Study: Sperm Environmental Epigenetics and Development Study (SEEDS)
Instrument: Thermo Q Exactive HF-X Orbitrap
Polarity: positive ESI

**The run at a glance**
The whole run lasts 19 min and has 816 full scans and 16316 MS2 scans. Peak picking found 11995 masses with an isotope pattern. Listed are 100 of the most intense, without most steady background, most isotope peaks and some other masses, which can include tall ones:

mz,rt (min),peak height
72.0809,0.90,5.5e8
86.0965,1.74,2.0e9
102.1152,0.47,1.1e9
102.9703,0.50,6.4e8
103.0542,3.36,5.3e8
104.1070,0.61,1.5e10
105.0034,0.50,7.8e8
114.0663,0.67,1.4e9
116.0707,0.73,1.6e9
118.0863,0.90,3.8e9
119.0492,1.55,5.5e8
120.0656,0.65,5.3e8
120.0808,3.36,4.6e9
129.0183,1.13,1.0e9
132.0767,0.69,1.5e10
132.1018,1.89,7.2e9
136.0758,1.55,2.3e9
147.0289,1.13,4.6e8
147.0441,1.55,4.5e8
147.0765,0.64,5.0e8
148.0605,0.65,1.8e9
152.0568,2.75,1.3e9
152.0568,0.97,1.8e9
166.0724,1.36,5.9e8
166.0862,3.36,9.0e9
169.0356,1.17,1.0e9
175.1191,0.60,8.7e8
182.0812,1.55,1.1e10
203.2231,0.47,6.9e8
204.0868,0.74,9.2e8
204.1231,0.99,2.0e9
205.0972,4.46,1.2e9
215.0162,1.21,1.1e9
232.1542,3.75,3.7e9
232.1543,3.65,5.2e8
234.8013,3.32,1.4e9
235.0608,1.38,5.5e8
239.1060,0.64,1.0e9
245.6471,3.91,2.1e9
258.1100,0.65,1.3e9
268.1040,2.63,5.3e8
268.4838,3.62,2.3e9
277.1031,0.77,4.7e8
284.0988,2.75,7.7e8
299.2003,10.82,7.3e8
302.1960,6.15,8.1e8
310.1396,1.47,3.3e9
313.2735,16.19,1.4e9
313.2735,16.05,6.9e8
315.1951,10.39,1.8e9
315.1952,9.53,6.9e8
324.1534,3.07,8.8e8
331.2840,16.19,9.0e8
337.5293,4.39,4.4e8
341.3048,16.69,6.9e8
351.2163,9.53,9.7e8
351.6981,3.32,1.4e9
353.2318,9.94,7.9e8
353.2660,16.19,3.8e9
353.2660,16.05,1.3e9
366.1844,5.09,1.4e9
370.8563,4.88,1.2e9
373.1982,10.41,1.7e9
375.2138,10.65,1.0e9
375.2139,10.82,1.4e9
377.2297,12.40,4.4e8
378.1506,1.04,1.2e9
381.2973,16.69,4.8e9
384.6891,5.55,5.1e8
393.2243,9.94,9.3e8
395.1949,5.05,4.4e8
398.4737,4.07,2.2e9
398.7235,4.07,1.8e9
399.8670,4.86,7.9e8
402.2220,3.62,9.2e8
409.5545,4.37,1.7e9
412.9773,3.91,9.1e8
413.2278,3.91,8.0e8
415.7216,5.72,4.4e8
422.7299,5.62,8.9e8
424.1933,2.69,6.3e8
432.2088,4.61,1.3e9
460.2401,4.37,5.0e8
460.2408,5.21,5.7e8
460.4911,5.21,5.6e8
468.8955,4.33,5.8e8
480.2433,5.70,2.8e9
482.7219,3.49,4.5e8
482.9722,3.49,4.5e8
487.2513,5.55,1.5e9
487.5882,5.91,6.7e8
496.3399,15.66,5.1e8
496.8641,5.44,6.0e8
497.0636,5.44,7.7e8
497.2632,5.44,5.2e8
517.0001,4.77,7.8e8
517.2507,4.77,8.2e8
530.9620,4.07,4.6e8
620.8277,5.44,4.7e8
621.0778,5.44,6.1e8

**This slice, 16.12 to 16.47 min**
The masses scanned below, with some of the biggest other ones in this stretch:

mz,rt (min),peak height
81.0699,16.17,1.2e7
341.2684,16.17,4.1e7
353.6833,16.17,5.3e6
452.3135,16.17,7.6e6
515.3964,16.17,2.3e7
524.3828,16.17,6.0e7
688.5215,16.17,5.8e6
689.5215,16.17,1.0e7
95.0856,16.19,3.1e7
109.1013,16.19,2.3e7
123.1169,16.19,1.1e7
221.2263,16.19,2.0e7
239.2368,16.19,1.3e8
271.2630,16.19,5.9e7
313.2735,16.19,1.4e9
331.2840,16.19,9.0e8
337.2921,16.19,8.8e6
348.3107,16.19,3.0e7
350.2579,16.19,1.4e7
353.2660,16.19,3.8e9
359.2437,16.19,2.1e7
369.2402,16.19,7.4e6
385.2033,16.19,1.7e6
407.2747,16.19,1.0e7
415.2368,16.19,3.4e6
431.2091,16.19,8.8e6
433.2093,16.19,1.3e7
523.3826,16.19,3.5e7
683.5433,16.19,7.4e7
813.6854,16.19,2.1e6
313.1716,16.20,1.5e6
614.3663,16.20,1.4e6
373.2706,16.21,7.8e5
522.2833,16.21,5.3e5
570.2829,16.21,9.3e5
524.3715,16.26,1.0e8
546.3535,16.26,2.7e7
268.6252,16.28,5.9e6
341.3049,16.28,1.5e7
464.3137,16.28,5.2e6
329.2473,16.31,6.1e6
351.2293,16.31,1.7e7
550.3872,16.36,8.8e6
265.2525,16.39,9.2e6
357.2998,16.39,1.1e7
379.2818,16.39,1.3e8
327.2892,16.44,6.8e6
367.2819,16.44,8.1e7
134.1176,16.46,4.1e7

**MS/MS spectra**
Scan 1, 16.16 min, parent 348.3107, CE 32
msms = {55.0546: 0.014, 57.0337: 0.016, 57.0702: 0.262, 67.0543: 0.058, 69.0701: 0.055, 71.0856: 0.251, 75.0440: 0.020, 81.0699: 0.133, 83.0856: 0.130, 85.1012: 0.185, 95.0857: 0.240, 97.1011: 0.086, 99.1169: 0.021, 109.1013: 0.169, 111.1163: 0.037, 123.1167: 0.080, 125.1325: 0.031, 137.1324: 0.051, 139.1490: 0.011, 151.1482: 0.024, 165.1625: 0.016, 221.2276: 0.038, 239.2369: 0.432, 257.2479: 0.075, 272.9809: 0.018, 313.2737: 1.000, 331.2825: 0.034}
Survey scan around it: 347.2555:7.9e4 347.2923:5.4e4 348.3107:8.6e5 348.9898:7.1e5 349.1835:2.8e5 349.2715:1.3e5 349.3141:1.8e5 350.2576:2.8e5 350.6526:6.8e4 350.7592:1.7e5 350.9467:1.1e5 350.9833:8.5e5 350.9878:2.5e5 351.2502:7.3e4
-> [M+NH4]+ of C19H38O4. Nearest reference: MG 16:0; the fit is partial. Branching and the place of the chain on the backbone are not determined. Class: monoacylglycerol.
Peak assignments: 313.2737 C19H37O3+ | 257.2479 C16H33O2+ | 239.2369 C16H31O+ | 221.2276 C16H29+ | 151.1482 C11H19+ | 139.1490 C10H19+ | 137.1324 C10H17+ | 125.1325 C9H17+ | 123.1167 C9H15+ | 111.1163 C8H15+ | 109.1013 C8H13+ | 99.1169 C7H15+ | 97.1011 C7H13+ | 95.0857 C7H11+ | 85.1012 C6H13+ | 83.0856 C6H11+ | 81.0699 C6H9+ | 75.0440 C3H7O2+ | 71.0856 C5H11+

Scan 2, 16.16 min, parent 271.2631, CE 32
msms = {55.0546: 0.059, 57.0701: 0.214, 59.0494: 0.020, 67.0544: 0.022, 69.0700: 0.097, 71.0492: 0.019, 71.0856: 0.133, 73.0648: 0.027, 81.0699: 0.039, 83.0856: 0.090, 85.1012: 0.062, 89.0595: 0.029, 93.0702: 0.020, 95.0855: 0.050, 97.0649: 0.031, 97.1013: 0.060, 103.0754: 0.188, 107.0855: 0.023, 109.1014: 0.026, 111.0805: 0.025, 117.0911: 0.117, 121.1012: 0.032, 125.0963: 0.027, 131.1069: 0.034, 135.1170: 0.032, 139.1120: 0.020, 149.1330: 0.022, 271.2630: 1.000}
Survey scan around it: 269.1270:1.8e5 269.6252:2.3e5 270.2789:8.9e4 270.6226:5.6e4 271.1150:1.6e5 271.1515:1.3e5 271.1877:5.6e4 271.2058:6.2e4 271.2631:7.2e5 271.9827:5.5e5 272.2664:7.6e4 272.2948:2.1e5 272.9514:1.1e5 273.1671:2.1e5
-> C17H35O2+; most likely C17H34O2 as [M+H]+. No structure assigned. Likely class: Fatty Acyls.
Peak assignments: 271.2630 C17H35O2+ (precursor) | 149.1330 C11H17+ | 139.1120 C9H15O+ | 135.1170 C10H15+ | 131.1069 C7H15O2+ | 125.0963 C8H13O+ | 121.1012 C9H13+ | 117.0911 C6H13O2+ | 111.0805 C7H11O+ | 109.1014 C8H13+ | 107.0855 C8H11+ | 103.0754 C5H11O2+ | 97.1013 C7H13+ | 97.0649 C6H9O+ | 95.0855 C7H11+ | 93.0702 C7H9+ | 85.1012 C6H13+ | 83.0856 C6H11+ | 81.0699 C6H9+ | 73.0648 C4H9O+ | 71.0856 C5H11+ | 71.0492 C4H7O+ | 69.0700 C5H9+ | 67.0544 C5H7+ | 59.0494 C3H7O+ | 57.0701 C4H9+ | 55.0546 C4H7+
Chance of each structure for C17H34O2 [M+H]+: Methyl hexadecanoate, CCCCCCCCCCCCCCCC(=O)OC (38%) | other (62%)

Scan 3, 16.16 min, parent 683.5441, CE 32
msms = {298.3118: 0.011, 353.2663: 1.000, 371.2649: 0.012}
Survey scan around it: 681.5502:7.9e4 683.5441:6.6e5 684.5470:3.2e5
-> Appears at about the same time as scan 1, and the two masses fit one molecule, C19H38O4, as [M+NH4]+ there and [2M+Na]+ here. The ion is then C38H76NaO8+.
Peak assignments: 353.2663 C19H38NaO4+

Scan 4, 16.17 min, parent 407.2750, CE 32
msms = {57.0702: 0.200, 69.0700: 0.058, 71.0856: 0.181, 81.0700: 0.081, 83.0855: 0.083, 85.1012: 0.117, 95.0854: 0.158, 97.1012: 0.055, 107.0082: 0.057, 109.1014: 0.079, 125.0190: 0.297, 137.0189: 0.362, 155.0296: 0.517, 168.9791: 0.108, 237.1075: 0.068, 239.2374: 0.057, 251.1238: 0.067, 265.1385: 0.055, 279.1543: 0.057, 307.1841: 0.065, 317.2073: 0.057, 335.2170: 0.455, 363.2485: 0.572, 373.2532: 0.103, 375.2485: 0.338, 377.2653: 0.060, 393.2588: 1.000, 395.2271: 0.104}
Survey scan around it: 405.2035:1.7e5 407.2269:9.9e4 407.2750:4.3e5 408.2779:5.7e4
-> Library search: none. No formula scored well. Precursor loses CH4O to 375.2485. By mass alone: 109.1014 C8H13+, 97.1012 C7H13+, 95.0854 C7H11+, 85.1012 C6H13+, 83.0855 C6H11+, 81.0700 C6H9+, 71.0856 C5H11+, 69.0700 C5H9+, 57.0702 C4H9+.

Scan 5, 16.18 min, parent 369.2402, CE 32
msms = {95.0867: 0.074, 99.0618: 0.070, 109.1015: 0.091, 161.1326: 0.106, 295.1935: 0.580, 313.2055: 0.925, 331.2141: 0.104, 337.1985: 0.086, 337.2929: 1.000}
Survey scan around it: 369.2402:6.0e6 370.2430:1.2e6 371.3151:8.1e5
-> Comes out with scan 1, and the two masses fit one molecule, C19H38O4, as [M+NH4]+ there and [M+K]+ here. From this scan alone: The ion is C22H34NaO3+. A better scan would help confirm this. Much of the strong signal is not assigned to this ion.

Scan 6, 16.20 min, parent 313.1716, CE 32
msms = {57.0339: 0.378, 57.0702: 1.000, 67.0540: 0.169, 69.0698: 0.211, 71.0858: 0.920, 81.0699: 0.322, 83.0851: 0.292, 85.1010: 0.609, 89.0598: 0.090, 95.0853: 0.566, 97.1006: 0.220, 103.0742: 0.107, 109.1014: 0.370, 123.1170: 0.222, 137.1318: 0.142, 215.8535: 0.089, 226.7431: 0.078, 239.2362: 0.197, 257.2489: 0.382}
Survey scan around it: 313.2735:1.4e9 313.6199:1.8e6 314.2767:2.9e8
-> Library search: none. No formula scored well. By mass alone: 123.1170 C9H15+, 109.1014 C8H13+, 95.0853 C7H11+, 89.0598 C4H9O2+, 85.1010 C6H13+, 83.0851 C6H11+, 81.0699 C6H9+, 71.0858 C5H11+, 69.0698 C5H9+, 67.0540 C5H7+, 57.0702 C4H9+, 57.0339 C3H5O+. The spectrum may be mixed.

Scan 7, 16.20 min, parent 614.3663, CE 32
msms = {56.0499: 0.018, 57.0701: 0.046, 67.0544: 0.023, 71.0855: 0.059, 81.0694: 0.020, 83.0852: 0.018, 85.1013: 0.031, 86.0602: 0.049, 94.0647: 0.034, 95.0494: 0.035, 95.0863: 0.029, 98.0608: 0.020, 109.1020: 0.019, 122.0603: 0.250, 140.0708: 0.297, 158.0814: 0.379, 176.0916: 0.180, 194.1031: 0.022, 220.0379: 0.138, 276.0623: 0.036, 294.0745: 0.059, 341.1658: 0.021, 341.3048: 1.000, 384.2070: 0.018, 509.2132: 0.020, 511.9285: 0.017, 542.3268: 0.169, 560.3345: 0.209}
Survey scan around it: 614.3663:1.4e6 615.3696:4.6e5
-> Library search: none. Formula candidates: C33H53NNaO8+, score 0.24. Precursor loses 3 H2O to 560.3345. By mass alone: 158.0814 C7H12NO3+, 140.0708 C7H10NO2+, 122.0603 C7H8NO+, 71.0855 C5H11+.

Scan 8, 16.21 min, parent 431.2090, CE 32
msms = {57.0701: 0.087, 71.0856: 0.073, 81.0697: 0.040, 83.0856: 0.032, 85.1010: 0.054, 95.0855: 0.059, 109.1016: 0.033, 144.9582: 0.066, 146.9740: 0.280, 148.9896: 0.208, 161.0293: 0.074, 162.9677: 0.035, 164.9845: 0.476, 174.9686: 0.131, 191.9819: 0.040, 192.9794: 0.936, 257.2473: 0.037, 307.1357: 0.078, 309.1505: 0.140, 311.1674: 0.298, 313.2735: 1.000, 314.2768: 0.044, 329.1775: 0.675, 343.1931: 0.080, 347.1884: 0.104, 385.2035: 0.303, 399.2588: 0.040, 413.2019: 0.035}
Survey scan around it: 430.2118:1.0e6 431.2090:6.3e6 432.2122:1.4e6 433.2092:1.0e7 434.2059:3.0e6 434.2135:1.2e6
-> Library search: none. No formula scored well. Precursor loses CH2O2 to 385.2035. By mass alone: 95.0855 C7H11+, 85.1010 C6H13+, 71.0856 C5H11+, 57.0701 C4H9+.

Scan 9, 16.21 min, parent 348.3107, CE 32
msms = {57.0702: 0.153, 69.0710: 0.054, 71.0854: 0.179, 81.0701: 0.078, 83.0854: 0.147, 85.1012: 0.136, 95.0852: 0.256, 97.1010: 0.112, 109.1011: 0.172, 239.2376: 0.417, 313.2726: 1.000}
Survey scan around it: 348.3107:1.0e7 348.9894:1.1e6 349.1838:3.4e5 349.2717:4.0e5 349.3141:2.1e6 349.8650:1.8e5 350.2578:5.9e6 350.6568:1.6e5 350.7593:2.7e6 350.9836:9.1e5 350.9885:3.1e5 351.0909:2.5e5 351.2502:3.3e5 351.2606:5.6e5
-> The ion is C19H42NO4+. Likely class: Glycerolipids.
Peak assignments: 239.2376 C16H31O+ | 109.1011 C8H13+ | 97.1010 C7H13+ | 95.0852 C7H11+ | 85.1012 C6H13+ | 83.0854 C6H11+ | 81.0701 C6H9+ | 71.0854 C5H11+ | 57.0702 C4H9+

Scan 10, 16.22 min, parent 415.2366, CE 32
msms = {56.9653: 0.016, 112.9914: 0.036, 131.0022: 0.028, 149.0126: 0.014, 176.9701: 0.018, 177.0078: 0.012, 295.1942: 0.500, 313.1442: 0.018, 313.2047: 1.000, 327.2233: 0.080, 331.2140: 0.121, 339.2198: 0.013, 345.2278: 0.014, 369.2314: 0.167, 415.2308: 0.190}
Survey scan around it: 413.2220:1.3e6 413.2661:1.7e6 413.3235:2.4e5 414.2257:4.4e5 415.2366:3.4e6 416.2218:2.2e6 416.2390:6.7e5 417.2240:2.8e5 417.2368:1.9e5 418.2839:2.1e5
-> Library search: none. Formula candidates: C19H35N4O4S+, score 0.21. Precursor loses CH2O2 to 369.2314.

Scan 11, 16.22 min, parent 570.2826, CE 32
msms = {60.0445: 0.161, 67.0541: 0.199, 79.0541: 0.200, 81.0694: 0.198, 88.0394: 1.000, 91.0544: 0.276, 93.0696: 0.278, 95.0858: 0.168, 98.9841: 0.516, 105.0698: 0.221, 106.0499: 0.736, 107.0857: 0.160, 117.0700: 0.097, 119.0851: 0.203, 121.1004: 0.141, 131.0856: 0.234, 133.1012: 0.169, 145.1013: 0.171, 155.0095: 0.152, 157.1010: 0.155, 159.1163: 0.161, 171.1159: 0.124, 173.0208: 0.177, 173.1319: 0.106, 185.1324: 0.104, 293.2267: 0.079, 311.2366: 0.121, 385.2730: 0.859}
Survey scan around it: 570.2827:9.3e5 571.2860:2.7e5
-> Tentatively the lipid LPS 22:6 (C28H44NO9P, [M+H]+).
Peak assignments: 311.2366 C22H31O+ | 293.2267 C22H29+ | 185.1324 C14H17+ | 173.1319 C13H17+ | 173.0208 C3H10O6P+ | 159.1163 C12H15+ | 157.1010 C12H13+ | 145.1013 C11H13+ | 133.1012 C10H13+ | 131.0856 C10H11+ | 121.1004 C9H13+ | 119.0851 C9H11+ | 117.0700 C9H9+ | 107.0857 C8H11+ | 106.0499 C3H8NO3+ | 105.0698 C8H9+ | 98.9841 H4O4P+ | 95.0858 C7H11+ | 93.0696 C7H9+ | 91.0544 C7H7+ | 88.0394 C3H6NO2+ | 81.0694 C6H9+ | 79.0541 C6H7+ | 67.0541 C5H7+ | 60.0445 C2H6NO+

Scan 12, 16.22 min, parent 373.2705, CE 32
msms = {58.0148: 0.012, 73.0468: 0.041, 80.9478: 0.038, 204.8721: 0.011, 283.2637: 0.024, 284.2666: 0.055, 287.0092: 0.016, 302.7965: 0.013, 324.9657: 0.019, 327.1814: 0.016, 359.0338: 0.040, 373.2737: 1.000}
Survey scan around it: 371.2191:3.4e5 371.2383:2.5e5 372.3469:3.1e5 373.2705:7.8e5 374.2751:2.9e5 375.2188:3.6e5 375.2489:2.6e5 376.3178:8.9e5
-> Reads as siloxane background ion.

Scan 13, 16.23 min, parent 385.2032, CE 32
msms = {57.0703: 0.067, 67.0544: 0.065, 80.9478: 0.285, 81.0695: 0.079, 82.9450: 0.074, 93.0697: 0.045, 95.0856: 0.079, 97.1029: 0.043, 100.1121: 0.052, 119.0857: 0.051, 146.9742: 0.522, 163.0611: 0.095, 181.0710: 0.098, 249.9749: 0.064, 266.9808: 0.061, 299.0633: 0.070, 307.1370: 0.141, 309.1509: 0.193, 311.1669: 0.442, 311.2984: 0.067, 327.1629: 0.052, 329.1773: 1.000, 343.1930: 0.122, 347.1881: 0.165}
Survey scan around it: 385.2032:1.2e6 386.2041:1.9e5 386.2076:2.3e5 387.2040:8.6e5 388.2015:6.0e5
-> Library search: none. No formula scored well. Precursor loses C2H2O to 343.1930. By mass alone: 119.0857 C9H11+, 100.1121 C6H14N+, 95.0856 C7H11+, 81.0695 C6H9+, 67.0544 C5H7+, 57.0703 C4H9+.

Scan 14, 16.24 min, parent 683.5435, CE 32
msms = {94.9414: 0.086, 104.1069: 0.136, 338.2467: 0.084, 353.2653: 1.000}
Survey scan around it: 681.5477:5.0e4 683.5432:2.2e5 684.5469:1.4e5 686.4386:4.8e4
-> Appears at about the same time as scan 1, and together they fit one molecule, C19H38O4, as [M+NH4]+ there and [2M+Na]+ here. So this ion is probably C38H76NaO8+.
Peak assignments: 353.2653 C19H38NaO4+

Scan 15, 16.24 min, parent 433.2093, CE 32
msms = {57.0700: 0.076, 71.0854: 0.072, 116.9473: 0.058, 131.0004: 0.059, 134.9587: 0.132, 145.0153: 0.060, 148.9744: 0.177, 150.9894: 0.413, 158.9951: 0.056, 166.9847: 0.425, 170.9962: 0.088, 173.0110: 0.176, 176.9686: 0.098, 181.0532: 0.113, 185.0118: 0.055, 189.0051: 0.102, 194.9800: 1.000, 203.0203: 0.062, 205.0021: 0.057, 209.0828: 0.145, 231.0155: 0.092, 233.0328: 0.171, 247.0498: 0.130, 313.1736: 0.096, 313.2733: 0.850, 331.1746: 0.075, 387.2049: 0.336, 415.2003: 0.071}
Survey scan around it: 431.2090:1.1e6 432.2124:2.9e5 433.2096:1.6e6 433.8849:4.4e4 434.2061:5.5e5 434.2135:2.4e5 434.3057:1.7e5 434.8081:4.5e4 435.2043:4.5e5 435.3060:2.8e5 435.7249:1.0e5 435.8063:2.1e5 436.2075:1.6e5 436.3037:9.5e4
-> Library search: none. No formula scored well. Precursor loses CH2O2 to 387.2049. By mass alone: 71.0854 C5H11+, 57.0700 C4H9+.

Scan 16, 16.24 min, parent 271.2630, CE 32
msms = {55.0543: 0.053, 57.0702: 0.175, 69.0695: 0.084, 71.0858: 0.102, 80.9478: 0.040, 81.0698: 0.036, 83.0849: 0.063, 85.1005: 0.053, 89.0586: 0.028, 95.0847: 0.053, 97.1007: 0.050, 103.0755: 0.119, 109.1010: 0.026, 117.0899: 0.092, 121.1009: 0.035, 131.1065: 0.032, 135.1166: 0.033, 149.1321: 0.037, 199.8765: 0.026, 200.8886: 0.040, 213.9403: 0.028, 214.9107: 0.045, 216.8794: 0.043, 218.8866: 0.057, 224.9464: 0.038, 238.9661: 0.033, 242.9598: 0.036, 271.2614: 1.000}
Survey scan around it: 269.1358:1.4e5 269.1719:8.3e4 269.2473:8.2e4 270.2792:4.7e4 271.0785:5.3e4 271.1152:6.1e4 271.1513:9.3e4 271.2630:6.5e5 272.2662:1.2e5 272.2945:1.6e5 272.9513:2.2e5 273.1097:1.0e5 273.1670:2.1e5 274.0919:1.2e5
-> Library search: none. Formula candidates: C17H35O2+, score 0.72. Top candidate: [M+H]+ of C17H34O2. If C17H35O2+: assigned ions: 149.1321 C11H17+, 135.1166 C10H15+, 131.1065 C7H15O2+, 121.1009 C9H13+, 109.1010 C8H13+, 103.0755 C5H11O2+, 97.1007 C7H13+, 95.0847 C7H11+, 85.1005 C6H13+, 83.0849 C6H11+, 81.0698 C6H9+, 71.0858 C5H11+, 69.0695 C5H9+, 57.0702 C4H9+, 55.0543 C4H7+.

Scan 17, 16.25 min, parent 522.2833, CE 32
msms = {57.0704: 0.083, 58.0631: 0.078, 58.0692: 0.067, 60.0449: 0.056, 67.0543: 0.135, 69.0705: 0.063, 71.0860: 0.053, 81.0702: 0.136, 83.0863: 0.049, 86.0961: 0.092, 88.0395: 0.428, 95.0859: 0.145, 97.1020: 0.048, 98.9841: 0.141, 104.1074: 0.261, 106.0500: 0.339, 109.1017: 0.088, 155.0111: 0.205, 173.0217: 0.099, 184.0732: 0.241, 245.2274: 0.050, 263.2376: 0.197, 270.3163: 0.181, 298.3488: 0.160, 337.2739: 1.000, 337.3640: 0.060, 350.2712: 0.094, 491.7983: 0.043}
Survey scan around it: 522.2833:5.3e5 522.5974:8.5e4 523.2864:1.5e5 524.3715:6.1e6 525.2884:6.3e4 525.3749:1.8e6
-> Tentatively the lipid LPS 18:2 (C24H44NO9P, [M+H]+).
Peak assignments: 337.2739 C21H37O3+ | 270.3163 C18H40N+ | 263.2376 C18H31O+ | 245.2274 C18H29+ | 184.0732 C5H15NO4P+ | 173.0217 C3H10O6P+ | 155.0111 C3H8O5P+ | 109.1017 C8H13+ | 106.0500 C3H8NO3+ | 104.1074 C5H14NO+ | 98.9841 H4O4P+ | 97.1020 C7H13+ | 95.0859 C7H11+ | 88.0395 C3H6NO2+ | 86.0961 C5H12N+ | 83.0863 C6H11+ | 81.0702 C6H9+ | 71.0860 C5H11+ | 69.0705 C5H9+ | 67.0543 C5H7+ | 60.0449 C2H6NO+ | 57.0704 C4H9+

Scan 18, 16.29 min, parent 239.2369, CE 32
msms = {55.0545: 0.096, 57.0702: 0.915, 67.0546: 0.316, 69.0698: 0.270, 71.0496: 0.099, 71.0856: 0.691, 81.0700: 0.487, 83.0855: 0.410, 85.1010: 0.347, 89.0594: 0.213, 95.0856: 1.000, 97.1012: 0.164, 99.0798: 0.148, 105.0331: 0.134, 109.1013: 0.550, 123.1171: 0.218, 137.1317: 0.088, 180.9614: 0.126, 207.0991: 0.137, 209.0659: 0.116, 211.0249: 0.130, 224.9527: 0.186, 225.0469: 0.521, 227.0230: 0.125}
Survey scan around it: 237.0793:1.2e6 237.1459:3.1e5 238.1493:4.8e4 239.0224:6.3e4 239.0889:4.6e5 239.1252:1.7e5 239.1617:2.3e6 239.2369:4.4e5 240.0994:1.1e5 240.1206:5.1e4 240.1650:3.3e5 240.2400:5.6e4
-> The ion is C16H31O+. Likely class: Fatty Acyls.
Peak assignments: 137.1317 C10H17+ | 123.1171 C9H15+ | 109.1013 C8H13+ | 99.0798 C6H11O+ | 97.1012 C7H13+ | 95.0856 C7H11+ | 85.1010 C6H13+ | 83.0855 C6H11+ | 81.0700 C6H9+ | 71.0856 C5H11+ | 71.0496 C4H7O+ | 69.0698 C5H9+ | 67.0546 C5H7+ | 57.0702 C4H9+ | 55.0545 C4H7+

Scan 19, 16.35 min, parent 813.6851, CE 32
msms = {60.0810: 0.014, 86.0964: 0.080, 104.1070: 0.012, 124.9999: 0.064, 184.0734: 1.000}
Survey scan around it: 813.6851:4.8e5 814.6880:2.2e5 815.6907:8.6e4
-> Lipid: SM 42:2;O2 (C47H93N2O6P, [M+H]+). Sum composition; the individual chains are not resolved.
Peak assignments: 184.0734 C5H15NO4P+ | 124.9999 C2H6O4P+ | 86.0964 C5H12N+

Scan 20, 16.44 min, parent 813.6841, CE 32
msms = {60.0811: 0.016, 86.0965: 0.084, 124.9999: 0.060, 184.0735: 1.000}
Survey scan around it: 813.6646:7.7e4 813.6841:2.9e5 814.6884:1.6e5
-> Lipid SM 42:2;O2 (C47H93N2O6P, [M+H]+); chains and positions are not fixed.
Peak assignments: 184.0735 C5H15NO4P+ | 124.9999 C2H6O4P+ | 86.0965 C5H12N+

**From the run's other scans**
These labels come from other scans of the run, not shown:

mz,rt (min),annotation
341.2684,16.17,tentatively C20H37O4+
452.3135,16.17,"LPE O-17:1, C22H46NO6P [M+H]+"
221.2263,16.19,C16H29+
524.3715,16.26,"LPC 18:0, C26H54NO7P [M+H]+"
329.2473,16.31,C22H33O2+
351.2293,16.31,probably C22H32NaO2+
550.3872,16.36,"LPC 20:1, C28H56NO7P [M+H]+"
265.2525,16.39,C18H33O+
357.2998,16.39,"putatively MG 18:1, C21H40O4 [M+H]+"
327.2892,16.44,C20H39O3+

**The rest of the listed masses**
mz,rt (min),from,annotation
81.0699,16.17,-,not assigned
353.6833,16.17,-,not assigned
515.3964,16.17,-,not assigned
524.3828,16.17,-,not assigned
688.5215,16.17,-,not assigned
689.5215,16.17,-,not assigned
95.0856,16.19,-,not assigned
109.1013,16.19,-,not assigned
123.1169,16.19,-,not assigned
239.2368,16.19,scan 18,C16H31O+
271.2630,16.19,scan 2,probably C17H34O2 [M+H]+
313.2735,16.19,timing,probably [M+H-H2O]+ of the molecule that gives 348.3107 (tentatively MG 16:0 or an isomer)
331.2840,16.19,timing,probably [M+H]+ of the molecule that gives 348.3107 (tentatively MG 16:0 or an isomer)
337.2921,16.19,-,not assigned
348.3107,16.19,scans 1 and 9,"tentatively MG 16:0 or an isomer, C19H38O4 [M+NH4]+"
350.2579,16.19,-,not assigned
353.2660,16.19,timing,probably [M+Na]+ of the molecule that gives 348.3107 (tentatively MG 16:0 or an isomer)
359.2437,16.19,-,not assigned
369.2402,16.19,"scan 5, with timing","probably C22H34NaO3+ (the spectrum may be mixed), though it may just be [M+K]+ of the molecule that gives 348.3107 (tentatively MG 16:0 or an isomer)"
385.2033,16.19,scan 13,not assigned
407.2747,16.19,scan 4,not assigned
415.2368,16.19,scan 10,not assigned
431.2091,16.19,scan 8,not assigned
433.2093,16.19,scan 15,not assigned
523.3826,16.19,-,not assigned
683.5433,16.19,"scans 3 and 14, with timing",probably [2M+Na]+ of the molecule that gives 348.3107 (tentatively MG 16:0 or an isomer)
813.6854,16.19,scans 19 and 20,"SM 42:2;O2, C47H93N2O6P [M+H]+"
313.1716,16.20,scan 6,not assigned
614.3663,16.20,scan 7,not assigned
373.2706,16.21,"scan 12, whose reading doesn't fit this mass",not assigned
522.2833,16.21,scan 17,"tentatively LPS 18:2, C24H44NO9P [M+H]+"
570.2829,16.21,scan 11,"tentatively LPS 22:6, C28H44NO9P [M+H]+"
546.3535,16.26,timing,probably [M+Na]+ of the molecule that gives 524.3715 (LPC 18:0)
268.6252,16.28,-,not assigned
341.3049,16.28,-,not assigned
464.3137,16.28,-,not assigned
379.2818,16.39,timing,probably [M+Na]+ of the molecule that gives 357.2998 (putatively MG 18:1)
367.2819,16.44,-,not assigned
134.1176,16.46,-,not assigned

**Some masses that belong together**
- At 16.19 min, 5 masses probably come from one molecule, tentatively MG 16:0 or an isomer (C19H38O4): 348.3107 [M+NH4]+, 331.2840 [M+H]+, 353.2660 [M+Na]+, 313.2735 [M+H-H2O]+ and 683.5433 [2M+Na]+.
- At 16.26 min, 2 masses probably come from one molecule, LPC 18:0 (C26H54NO7P): 524.3715 [M+H]+ and 546.3535 [M+Na]+.
- At 16.39 min, 2 masses probably come from one molecule, putatively MG 18:1 (C21H40O4): 357.2998 [M+H]+ and 379.2818 [M+Na]+.